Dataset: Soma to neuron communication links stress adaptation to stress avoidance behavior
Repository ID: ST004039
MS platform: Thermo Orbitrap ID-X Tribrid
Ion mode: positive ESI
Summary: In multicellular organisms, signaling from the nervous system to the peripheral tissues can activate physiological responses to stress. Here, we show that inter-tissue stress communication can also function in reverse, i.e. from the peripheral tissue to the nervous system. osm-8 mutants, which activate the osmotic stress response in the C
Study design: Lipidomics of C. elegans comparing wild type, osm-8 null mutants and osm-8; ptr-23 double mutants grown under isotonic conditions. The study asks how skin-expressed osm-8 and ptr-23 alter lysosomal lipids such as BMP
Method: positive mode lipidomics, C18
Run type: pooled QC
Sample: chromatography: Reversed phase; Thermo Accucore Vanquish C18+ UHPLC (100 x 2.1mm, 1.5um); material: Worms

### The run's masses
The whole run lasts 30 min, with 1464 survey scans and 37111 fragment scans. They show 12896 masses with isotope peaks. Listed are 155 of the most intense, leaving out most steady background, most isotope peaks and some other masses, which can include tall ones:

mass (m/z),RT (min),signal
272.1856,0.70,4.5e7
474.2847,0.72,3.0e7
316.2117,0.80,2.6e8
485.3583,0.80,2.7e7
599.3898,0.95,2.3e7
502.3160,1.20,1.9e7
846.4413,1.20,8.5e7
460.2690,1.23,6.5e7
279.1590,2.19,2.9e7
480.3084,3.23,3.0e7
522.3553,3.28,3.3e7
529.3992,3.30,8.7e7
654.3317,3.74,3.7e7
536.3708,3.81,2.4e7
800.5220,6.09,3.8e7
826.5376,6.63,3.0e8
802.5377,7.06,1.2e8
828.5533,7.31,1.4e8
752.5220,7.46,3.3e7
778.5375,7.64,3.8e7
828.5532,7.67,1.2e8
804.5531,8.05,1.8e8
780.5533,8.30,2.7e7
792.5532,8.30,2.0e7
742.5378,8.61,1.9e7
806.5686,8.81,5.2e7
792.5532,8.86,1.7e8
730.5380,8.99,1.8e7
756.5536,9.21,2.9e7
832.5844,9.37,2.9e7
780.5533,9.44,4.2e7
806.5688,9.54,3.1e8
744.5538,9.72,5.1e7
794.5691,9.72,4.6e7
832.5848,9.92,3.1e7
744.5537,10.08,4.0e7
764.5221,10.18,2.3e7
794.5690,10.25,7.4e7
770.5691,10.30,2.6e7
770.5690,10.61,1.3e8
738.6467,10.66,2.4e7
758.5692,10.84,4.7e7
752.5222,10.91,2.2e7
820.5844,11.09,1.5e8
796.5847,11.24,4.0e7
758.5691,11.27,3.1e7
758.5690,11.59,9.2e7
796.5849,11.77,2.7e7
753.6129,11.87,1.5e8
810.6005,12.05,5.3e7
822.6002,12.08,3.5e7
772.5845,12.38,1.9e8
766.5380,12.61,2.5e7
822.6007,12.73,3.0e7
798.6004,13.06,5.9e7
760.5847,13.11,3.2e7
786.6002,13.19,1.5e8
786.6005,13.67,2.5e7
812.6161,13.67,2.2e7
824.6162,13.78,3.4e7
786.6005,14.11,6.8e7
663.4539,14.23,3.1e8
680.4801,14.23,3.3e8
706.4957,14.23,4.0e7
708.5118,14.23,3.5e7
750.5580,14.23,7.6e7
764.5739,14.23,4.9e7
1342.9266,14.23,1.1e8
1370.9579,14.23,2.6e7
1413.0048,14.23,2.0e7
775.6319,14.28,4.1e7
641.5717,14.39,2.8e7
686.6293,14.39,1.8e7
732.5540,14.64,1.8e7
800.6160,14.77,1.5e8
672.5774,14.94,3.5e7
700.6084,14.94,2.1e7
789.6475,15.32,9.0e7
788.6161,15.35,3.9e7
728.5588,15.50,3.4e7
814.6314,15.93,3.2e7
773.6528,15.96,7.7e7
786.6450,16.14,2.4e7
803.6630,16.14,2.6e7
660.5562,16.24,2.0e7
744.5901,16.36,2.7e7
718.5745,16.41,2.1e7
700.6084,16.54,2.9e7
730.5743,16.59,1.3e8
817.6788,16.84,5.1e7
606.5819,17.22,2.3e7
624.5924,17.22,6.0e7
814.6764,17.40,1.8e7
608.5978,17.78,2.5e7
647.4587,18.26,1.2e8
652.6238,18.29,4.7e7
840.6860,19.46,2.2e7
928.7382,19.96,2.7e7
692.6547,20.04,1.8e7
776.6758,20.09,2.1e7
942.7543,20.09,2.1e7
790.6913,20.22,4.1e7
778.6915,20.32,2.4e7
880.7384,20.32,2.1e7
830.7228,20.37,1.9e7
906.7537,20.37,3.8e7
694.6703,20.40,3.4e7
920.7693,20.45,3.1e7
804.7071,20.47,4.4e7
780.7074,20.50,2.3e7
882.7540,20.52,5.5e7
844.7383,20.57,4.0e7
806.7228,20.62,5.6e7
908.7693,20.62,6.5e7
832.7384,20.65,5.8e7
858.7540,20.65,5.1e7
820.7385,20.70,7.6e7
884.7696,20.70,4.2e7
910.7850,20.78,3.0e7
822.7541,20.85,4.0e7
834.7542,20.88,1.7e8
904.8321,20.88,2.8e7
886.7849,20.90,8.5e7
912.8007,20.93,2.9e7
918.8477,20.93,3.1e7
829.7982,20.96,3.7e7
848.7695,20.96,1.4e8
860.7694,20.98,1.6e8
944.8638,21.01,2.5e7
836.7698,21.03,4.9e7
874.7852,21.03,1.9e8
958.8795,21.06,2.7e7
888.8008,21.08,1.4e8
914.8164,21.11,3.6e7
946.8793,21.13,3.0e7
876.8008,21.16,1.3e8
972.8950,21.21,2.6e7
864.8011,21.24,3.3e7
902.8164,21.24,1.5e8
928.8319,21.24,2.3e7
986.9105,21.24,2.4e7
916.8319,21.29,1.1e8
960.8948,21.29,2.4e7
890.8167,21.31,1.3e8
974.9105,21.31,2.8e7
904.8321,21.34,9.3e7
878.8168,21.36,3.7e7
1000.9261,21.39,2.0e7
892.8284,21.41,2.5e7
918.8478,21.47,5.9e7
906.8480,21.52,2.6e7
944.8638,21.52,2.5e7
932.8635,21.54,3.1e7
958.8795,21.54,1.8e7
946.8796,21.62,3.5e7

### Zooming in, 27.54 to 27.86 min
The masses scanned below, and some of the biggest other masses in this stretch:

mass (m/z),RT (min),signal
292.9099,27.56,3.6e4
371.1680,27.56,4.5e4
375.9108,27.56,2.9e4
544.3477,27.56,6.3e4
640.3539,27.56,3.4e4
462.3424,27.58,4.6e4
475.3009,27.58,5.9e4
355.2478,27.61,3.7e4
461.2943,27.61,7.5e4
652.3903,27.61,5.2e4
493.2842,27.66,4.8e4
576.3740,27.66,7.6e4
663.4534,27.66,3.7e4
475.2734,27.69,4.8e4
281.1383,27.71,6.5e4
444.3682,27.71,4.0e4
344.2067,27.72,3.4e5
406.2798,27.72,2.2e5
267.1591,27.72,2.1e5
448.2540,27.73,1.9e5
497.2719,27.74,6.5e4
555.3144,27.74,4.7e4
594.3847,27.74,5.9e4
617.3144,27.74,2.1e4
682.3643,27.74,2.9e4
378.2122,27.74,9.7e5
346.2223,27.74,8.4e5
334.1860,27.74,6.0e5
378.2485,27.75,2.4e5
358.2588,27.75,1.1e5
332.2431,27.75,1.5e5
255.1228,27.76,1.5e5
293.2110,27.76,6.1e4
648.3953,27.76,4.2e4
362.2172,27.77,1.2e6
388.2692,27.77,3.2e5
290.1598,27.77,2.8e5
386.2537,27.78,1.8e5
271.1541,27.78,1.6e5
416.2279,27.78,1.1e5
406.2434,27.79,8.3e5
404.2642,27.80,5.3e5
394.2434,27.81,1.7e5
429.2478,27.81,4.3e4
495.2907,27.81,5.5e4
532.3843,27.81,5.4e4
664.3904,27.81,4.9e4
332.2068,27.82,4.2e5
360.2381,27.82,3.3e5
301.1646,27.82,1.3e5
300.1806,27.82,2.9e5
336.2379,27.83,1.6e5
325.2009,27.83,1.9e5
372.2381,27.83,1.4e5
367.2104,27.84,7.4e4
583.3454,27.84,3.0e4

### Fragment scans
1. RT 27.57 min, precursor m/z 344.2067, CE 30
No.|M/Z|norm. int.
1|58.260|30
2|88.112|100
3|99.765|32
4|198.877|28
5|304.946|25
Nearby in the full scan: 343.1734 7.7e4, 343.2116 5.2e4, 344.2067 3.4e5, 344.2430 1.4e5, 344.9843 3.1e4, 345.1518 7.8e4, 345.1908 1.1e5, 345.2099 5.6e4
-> Ion formula probably C17H30NO6+. Some main peaks are unassigned, so the spectrum may be mixed.

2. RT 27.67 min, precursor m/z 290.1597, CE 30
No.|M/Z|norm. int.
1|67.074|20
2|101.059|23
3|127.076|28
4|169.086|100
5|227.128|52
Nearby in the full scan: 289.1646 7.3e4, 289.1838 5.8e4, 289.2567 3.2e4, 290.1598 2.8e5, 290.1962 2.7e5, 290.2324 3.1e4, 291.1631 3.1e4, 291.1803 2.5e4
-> Ion formula C13H24NO6+; adduct and structure open.
Peaks:
101.059: C5H9O2+
127.076: C7H11O2+
169.086: C9H13O3+
227.128: C12H19O4+ (CH5NO2 lost)

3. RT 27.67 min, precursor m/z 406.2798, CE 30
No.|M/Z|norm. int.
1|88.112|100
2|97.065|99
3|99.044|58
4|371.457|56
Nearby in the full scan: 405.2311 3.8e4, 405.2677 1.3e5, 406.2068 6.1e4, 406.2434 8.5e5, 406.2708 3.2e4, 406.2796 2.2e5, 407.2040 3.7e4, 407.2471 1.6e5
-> Ion formula probably C20H40NO7+. This scan alone may not settle the call. The spectrum may be mixed.
Peaks:
88.112: C5H14N+
97.065: C6H9O+
99.044: C5H7O2+

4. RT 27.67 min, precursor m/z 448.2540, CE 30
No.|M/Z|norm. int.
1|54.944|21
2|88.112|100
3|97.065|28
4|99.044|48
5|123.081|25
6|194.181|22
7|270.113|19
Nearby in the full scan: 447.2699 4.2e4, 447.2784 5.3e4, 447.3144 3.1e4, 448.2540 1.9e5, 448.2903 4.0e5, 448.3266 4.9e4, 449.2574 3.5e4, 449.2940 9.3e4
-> Fragments with one fitting formula: 123.081 C8H11O+, 99.044 C5H7O2+, 97.065 C6H9O+, 88.112 C5H14N+. The spectrum may be mixed.

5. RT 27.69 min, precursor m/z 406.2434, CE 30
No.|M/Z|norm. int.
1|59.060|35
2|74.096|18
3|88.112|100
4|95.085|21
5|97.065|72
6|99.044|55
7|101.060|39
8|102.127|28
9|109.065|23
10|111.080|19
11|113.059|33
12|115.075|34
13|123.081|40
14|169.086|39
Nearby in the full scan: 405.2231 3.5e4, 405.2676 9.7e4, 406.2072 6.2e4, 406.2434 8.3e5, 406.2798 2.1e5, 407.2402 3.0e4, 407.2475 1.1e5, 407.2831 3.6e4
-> Ion formula probably C19H36NO8+.
Peaks:
95.085: C7H11+
97.065: C6H9O+
99.044: C5H7O2+
101.060: C5H9O2+
109.065: C7H9O+
111.080: C7H11O+
113.059: C6H9O2+
115.075: C6H11O2+
123.081: C8H11O+
169.086: C9H13O3+

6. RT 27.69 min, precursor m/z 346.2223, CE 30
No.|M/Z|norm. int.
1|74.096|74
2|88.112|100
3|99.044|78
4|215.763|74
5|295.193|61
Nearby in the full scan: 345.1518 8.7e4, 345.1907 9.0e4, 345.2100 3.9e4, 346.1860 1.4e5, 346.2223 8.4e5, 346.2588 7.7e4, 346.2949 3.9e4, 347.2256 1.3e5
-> Ion formula probably C17H32NO6+.
Peaks:
74.096: C4H12N+
88.112: C5H14N+
99.044: C5H7O2+

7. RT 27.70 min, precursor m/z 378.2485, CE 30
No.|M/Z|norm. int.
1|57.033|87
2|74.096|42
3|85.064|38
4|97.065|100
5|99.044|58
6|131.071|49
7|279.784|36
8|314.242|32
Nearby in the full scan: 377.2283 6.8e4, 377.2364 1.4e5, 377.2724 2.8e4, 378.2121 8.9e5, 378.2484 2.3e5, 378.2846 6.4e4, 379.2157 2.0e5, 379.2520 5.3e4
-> Ion formula C18H36NO7+; adduct and structure open. This scan alone may not settle the call. The spectrum may be mixed.
Peaks:
57.033: C3H5O+
85.064: C5H9O+
97.065: C6H9O+
99.044: C5H7O2+
131.071: C6H11O3+

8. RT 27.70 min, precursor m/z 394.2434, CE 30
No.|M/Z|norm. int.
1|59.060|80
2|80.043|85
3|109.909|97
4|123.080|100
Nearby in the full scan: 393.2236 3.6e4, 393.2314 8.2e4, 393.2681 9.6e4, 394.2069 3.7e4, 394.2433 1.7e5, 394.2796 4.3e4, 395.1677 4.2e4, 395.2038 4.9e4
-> Ion formula probably C18H36NO8+. Another ion of the same compound would help confirm this. Some main peaks are unassigned, so the spectrum may be mixed.

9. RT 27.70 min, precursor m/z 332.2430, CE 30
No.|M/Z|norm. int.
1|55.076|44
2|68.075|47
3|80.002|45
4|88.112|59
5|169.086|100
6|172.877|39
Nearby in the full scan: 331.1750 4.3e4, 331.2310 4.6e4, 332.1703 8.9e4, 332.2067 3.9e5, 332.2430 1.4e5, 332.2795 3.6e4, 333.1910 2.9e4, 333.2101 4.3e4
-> Ion formula probably C17H34NO5+. Some main peaks are unassigned, so the spectrum may be mixed. The spectrum may be mixed.

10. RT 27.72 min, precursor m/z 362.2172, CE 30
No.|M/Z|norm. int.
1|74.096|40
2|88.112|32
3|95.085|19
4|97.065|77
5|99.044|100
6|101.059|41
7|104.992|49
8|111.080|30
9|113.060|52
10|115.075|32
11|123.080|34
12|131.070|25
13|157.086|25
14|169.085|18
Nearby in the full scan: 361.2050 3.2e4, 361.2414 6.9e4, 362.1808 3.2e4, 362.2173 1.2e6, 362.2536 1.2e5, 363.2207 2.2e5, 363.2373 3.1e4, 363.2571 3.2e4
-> Ion formula probably C17H32NO7+.
Peaks:
95.085: C7H11+
97.065: C6H9O+
99.044: C5H7O2+
101.059: C5H9O2+
111.080: C7H11O+
113.060: C6H9O2+
115.075: C6H11O2+
123.080: C8H11O+
131.070: C6H11O3+
157.086: C8H13O3+
169.085: C9H13O3+

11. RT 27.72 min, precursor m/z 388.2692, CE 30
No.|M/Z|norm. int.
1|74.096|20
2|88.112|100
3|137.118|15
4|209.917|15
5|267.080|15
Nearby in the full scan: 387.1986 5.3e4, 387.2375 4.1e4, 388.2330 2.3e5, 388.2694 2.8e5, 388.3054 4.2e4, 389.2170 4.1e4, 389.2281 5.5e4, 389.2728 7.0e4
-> Ion formula probably C20H38NO6+. This scan alone may not settle the call. The spectrum may be mixed.
Peaks:
74.096: C4H12N+
88.112: C5H14N+

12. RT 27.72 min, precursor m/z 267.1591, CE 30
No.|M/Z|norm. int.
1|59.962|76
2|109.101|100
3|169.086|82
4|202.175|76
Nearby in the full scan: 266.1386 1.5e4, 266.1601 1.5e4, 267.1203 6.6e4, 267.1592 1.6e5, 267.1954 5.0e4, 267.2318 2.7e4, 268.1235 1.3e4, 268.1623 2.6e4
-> Ion formula C15H23O4+; adduct and structure open.
Peaks:
109.101: C8H13+
169.086: C9H13O3+ (C6H10O lost)

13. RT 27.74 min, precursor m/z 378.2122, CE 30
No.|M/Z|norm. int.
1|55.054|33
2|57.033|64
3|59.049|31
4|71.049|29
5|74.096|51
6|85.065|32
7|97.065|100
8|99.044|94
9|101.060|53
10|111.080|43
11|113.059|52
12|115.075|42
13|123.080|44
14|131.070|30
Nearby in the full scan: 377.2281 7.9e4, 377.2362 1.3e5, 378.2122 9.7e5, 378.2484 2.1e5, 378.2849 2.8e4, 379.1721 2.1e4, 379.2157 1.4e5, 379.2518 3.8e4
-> Ion formula probably C17H32NO8+. This scan alone may not settle the call.
Peaks:
55.054: C4H7+
57.033: C3H5O+
59.049: C3H7O+
71.049: C4H7O+
85.065: C5H9O+
97.065: C6H9O+
99.044: C5H7O2+
101.060: C5H9O2+
111.080: C7H11O+
113.059: C6H9O2+
115.075: C6H11O2+
123.080: C8H11O+
131.070: C6H11O3+

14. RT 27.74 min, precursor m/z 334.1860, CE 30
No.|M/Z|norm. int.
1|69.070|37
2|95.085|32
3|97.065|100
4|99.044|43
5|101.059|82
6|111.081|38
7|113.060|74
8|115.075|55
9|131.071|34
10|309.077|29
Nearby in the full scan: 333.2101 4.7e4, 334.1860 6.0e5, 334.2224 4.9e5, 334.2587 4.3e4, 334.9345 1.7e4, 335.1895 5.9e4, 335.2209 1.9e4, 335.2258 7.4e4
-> Ion C15H28NO7+, likely [M+NH4]+ of C15H24O7; structure open. The spectrum may be mixed.
Peaks:
69.070: C5H9+
95.085: C7H11+
97.065: C6H9O+
99.044: C5H7O2+
101.059: C5H9O2+
111.081: C7H11O+
113.060: C6H9O2+
115.075: C6H11O2+
131.071: C6H11O3+

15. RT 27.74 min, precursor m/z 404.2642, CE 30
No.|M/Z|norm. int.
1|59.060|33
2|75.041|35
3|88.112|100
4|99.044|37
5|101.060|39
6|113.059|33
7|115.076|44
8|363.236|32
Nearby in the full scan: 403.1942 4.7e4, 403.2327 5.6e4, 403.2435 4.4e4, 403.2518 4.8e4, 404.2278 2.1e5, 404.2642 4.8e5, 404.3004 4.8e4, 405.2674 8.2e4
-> Ion formula probably C20H38NO7+. This scan alone may not settle the call.
Peaks:
88.112: C5H14N+
99.044: C5H7O2+
101.060: C5H9O2+
113.059: C6H9O2+
115.076: C6H11O2+

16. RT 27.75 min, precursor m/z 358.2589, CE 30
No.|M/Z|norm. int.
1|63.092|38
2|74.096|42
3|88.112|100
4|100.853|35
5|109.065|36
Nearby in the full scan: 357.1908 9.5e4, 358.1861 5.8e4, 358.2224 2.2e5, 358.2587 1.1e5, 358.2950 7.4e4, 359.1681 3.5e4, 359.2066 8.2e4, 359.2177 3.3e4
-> Ion formula probably C19H36NO5+. This scan alone may not settle the call. The spectrum may be mixed.
Peaks:
74.096: C4H12N+
88.112: C5H14N+
109.065: C7H9O+

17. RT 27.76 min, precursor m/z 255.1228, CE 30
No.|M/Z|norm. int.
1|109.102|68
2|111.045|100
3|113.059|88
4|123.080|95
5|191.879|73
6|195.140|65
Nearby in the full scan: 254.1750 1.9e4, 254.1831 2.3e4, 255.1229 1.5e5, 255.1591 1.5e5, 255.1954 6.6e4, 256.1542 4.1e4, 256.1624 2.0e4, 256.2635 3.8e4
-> Ion formula probably C13H19O5+. This scan alone may not settle the call. The spectrum may be mixed.
Peaks:
109.102: C8H13+
111.045: C6H7O2+
113.059: C6H9O2+
123.080: C8H11O+

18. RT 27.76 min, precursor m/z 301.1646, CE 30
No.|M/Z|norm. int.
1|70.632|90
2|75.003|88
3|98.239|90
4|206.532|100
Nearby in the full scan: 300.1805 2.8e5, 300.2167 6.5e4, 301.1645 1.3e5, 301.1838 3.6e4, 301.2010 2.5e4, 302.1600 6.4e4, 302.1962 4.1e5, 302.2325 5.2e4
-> Ion formula C15H25O6+; adduct and structure open. Another ion of the same compound would help confirm this. Some main peaks are unassigned, so the spectrum may be mixed.

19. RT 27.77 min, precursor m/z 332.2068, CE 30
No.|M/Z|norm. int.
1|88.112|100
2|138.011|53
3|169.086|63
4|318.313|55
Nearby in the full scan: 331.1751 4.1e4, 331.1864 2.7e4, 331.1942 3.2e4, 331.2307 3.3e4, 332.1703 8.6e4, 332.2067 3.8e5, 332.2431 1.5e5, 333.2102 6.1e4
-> Ion formula probably C16H30NO6+. This scan alone may not settle the call.
Peaks:
88.112: C5H14N+
169.086: C9H13O3+

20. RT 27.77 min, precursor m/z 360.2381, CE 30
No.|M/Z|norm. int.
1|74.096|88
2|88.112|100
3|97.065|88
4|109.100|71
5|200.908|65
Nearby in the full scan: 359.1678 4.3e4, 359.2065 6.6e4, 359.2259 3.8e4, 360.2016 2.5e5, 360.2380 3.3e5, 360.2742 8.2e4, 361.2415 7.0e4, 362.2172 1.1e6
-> Ion formula C18H34NO6+; adduct and structure open.
Peaks:
74.096: C4H12N+
88.112: C5H14N+
97.065: C6H9O+
109.100: C8H13+

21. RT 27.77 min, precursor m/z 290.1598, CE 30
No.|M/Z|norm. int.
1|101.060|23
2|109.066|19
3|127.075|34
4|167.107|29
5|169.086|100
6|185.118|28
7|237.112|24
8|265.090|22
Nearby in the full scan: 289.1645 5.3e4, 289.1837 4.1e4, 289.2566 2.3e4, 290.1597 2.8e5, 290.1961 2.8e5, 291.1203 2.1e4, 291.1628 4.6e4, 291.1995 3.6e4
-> Ion C13H24NO6+, likely [M+NH4]+ of C13H20O6; structure open. The spectrum may be mixed.
Peaks:
101.060: C5H9O2+
127.075: C7H11O2+
169.086: C9H13O3+
237.112: C13H17O4+ (2 H2O + NH3 lost)

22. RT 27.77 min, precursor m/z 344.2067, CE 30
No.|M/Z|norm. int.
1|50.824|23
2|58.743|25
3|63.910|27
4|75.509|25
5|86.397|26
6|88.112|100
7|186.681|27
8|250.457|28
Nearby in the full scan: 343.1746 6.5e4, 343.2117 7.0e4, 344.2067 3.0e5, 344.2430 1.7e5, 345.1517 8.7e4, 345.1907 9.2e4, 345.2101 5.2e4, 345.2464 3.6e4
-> Ion formula probably C17H30NO6+. This scan alone may not settle the call. Some main peaks are unassigned, so the spectrum may be mixed. The spectrum may be mixed.

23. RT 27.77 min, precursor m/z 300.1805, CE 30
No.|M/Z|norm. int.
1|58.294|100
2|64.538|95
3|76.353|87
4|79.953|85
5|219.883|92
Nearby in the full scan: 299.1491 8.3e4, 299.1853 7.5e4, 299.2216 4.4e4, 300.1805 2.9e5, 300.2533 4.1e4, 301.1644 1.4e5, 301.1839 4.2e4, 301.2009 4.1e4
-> Ion formula probably C15H26NO5+. This scan alone may not settle the call. Some main peaks are unassigned, so the spectrum may be mixed.

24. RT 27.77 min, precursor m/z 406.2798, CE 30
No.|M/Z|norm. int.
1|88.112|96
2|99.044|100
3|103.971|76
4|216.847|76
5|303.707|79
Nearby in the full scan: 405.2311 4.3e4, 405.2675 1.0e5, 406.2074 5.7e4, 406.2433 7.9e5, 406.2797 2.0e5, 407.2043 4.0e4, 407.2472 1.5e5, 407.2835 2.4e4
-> Ion formula probably C20H40NO7+. This scan alone may not settle the call. Some main peaks are unassigned, so the spectrum may be mixed. The spectrum may be mixed.

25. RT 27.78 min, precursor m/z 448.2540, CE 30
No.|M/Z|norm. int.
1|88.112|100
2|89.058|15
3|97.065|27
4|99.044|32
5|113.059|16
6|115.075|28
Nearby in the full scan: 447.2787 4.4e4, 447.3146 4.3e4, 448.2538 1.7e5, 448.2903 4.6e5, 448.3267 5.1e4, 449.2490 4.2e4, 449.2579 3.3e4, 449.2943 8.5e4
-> Fragments with one fitting formula: 115.075 C6H11O2+, 113.059 C6H9O2+, 99.044 C5H7O2+, 97.065 C6H9O+, 88.112 C5H14N+. The spectrum may be mixed.

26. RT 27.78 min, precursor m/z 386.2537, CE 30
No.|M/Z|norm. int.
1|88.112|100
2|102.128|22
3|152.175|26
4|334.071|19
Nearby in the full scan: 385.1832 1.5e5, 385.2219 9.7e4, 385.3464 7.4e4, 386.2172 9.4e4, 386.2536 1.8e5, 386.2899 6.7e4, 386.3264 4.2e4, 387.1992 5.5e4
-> Ion formula probably C20H36NO6+. This scan alone may not settle the call. The spectrum may be mixed.
Peaks:
88.112: C5H14N+
102.128: C6H16N+

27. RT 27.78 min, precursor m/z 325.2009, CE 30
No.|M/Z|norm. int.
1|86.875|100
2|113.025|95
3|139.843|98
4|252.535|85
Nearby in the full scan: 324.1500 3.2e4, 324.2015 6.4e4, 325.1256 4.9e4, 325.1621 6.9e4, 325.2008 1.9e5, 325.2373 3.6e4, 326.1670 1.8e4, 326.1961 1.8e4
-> Ion formula C18H29O5+; adduct and structure open. This scan alone may not settle the call. Some main peaks are unassigned, so the spectrum may be mixed.

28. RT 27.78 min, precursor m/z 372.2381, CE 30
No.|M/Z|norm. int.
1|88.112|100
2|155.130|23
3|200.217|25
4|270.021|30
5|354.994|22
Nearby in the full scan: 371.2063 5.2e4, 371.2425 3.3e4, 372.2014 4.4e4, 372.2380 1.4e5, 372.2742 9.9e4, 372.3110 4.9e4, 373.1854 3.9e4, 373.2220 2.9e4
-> Ion formula probably C19H34NO6+. Another ion of the same compound would help confirm this. The spectrum may be mixed.
Peaks:
88.112: C5H14N+

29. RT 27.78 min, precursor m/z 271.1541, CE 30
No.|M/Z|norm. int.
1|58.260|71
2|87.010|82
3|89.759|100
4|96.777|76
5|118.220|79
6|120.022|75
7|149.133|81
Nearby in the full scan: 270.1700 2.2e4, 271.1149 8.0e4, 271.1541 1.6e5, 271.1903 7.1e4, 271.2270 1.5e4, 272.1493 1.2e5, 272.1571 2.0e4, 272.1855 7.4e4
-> Ion formula probably C14H23O5+. This scan alone may not settle the call. Some main peaks are unassigned, so the spectrum may be mixed. The spectrum may be mixed.

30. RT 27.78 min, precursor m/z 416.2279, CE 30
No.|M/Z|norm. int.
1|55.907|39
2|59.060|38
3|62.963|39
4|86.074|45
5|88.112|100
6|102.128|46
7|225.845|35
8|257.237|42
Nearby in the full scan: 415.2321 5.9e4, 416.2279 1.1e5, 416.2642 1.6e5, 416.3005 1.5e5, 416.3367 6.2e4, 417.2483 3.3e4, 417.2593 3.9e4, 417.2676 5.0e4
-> Ion formula probably C20H34NO8+. Another ion of the same compound would help confirm this. The spectrum may be mixed.

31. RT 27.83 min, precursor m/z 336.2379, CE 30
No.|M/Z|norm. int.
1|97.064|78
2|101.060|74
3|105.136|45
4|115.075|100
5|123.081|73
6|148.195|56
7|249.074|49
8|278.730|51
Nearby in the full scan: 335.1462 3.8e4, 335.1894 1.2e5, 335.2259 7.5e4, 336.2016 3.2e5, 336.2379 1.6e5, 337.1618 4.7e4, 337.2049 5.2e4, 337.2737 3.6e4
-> Ion formula C16H34NO6+; adduct and structure open.
Peaks:
97.064: C6H9O+
101.060: C5H9O2+
115.075: C6H11O2+
123.081: C8H11O+

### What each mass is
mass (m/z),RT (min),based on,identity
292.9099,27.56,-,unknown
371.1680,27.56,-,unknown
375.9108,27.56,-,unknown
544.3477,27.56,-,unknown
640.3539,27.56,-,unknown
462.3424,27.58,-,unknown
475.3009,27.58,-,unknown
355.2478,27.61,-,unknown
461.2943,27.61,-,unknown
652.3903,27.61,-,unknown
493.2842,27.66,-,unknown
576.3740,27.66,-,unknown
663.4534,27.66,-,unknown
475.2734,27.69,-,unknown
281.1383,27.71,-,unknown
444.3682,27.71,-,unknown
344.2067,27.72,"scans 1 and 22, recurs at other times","tentatively C17H30NO6+ (the spectrum may be mixed) (perhaps background, or a peak's tail)"
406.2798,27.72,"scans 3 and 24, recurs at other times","tentatively C20H40NO7+ (the spectrum may be mixed) (perhaps background, or a peak's tail)"
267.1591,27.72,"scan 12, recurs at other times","C15H23O4+ (perhaps background, or a peak's tail)"
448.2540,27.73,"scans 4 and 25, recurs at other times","unknown (perhaps background, or a peak's tail)"
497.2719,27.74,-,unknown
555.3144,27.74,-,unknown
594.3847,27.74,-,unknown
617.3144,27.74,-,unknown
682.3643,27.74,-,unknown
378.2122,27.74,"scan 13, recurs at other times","tentatively C17H32NO8+ (perhaps background, or a peak's tail)"
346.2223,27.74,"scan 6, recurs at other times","tentatively C17H32NO6+ (perhaps background, or a peak's tail)"
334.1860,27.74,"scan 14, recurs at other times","probably C15H24O7 [M+NH4]+ (the spectrum may be mixed) (perhaps background, or a peak's tail)"
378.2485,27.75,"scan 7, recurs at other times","probably C18H36NO7+ (the spectrum may be mixed) (perhaps background, or a peak's tail)"
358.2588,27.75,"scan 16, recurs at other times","tentatively C19H36NO5+ (the spectrum may be mixed) (perhaps background, or a peak's tail)"
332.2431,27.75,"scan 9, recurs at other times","tentatively C17H34NO5+ (the spectrum may be mixed) (perhaps background, or a peak's tail)"
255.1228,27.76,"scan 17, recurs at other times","tentatively C13H19O5+ (the spectrum may be mixed) (perhaps background, or a peak's tail)"
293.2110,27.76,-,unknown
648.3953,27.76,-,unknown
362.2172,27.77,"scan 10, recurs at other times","tentatively C17H32NO7+ (perhaps background, or a peak's tail)"
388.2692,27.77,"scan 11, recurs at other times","tentatively C20H38NO6+ (the spectrum may be mixed) (perhaps background, or a peak's tail)"
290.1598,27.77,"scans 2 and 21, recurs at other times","probably C13H20O6 [M+NH4]+ (the spectrum may be mixed) (perhaps background, or a peak's tail)"
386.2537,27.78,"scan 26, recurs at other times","tentatively C20H36NO6+ (the spectrum may be mixed) (perhaps background, or a peak's tail)"
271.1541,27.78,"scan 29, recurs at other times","tentatively C14H23O5+ (the spectrum may be mixed) (perhaps background, or a peak's tail)"
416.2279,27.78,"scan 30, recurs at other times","tentatively C20H34NO8+ (the spectrum may be mixed) (perhaps background, or a peak's tail)"
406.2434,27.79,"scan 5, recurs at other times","tentatively C19H36NO8+ (perhaps background, or a peak's tail)"
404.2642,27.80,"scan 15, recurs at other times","tentatively C20H38NO7+ (perhaps background, or a peak's tail)"
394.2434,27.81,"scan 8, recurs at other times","tentatively C18H36NO8+ (the spectrum may be mixed) (perhaps background, or a peak's tail)"
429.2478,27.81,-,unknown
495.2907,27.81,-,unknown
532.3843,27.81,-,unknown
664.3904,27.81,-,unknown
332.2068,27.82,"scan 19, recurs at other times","tentatively C16H30NO6+ (perhaps background, or a peak's tail)"
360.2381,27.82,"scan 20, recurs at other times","C18H34NO6+ (perhaps background, or a peak's tail)"
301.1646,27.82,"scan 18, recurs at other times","probably C15H25O6+ (the spectrum may be mixed) (perhaps background, or a peak's tail)"
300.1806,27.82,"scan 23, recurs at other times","tentatively C15H26NO5+ (the spectrum may be mixed) (perhaps background, or a peak's tail)"
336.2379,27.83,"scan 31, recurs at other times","C16H34NO6+ (perhaps background, or a peak's tail)"
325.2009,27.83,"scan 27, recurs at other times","probably C18H29O5+ (the spectrum may be mixed) (perhaps background, or a peak's tail)"
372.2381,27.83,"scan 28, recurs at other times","tentatively C19H34NO6+ (the spectrum may be mixed) (perhaps background, or a peak's tail)"
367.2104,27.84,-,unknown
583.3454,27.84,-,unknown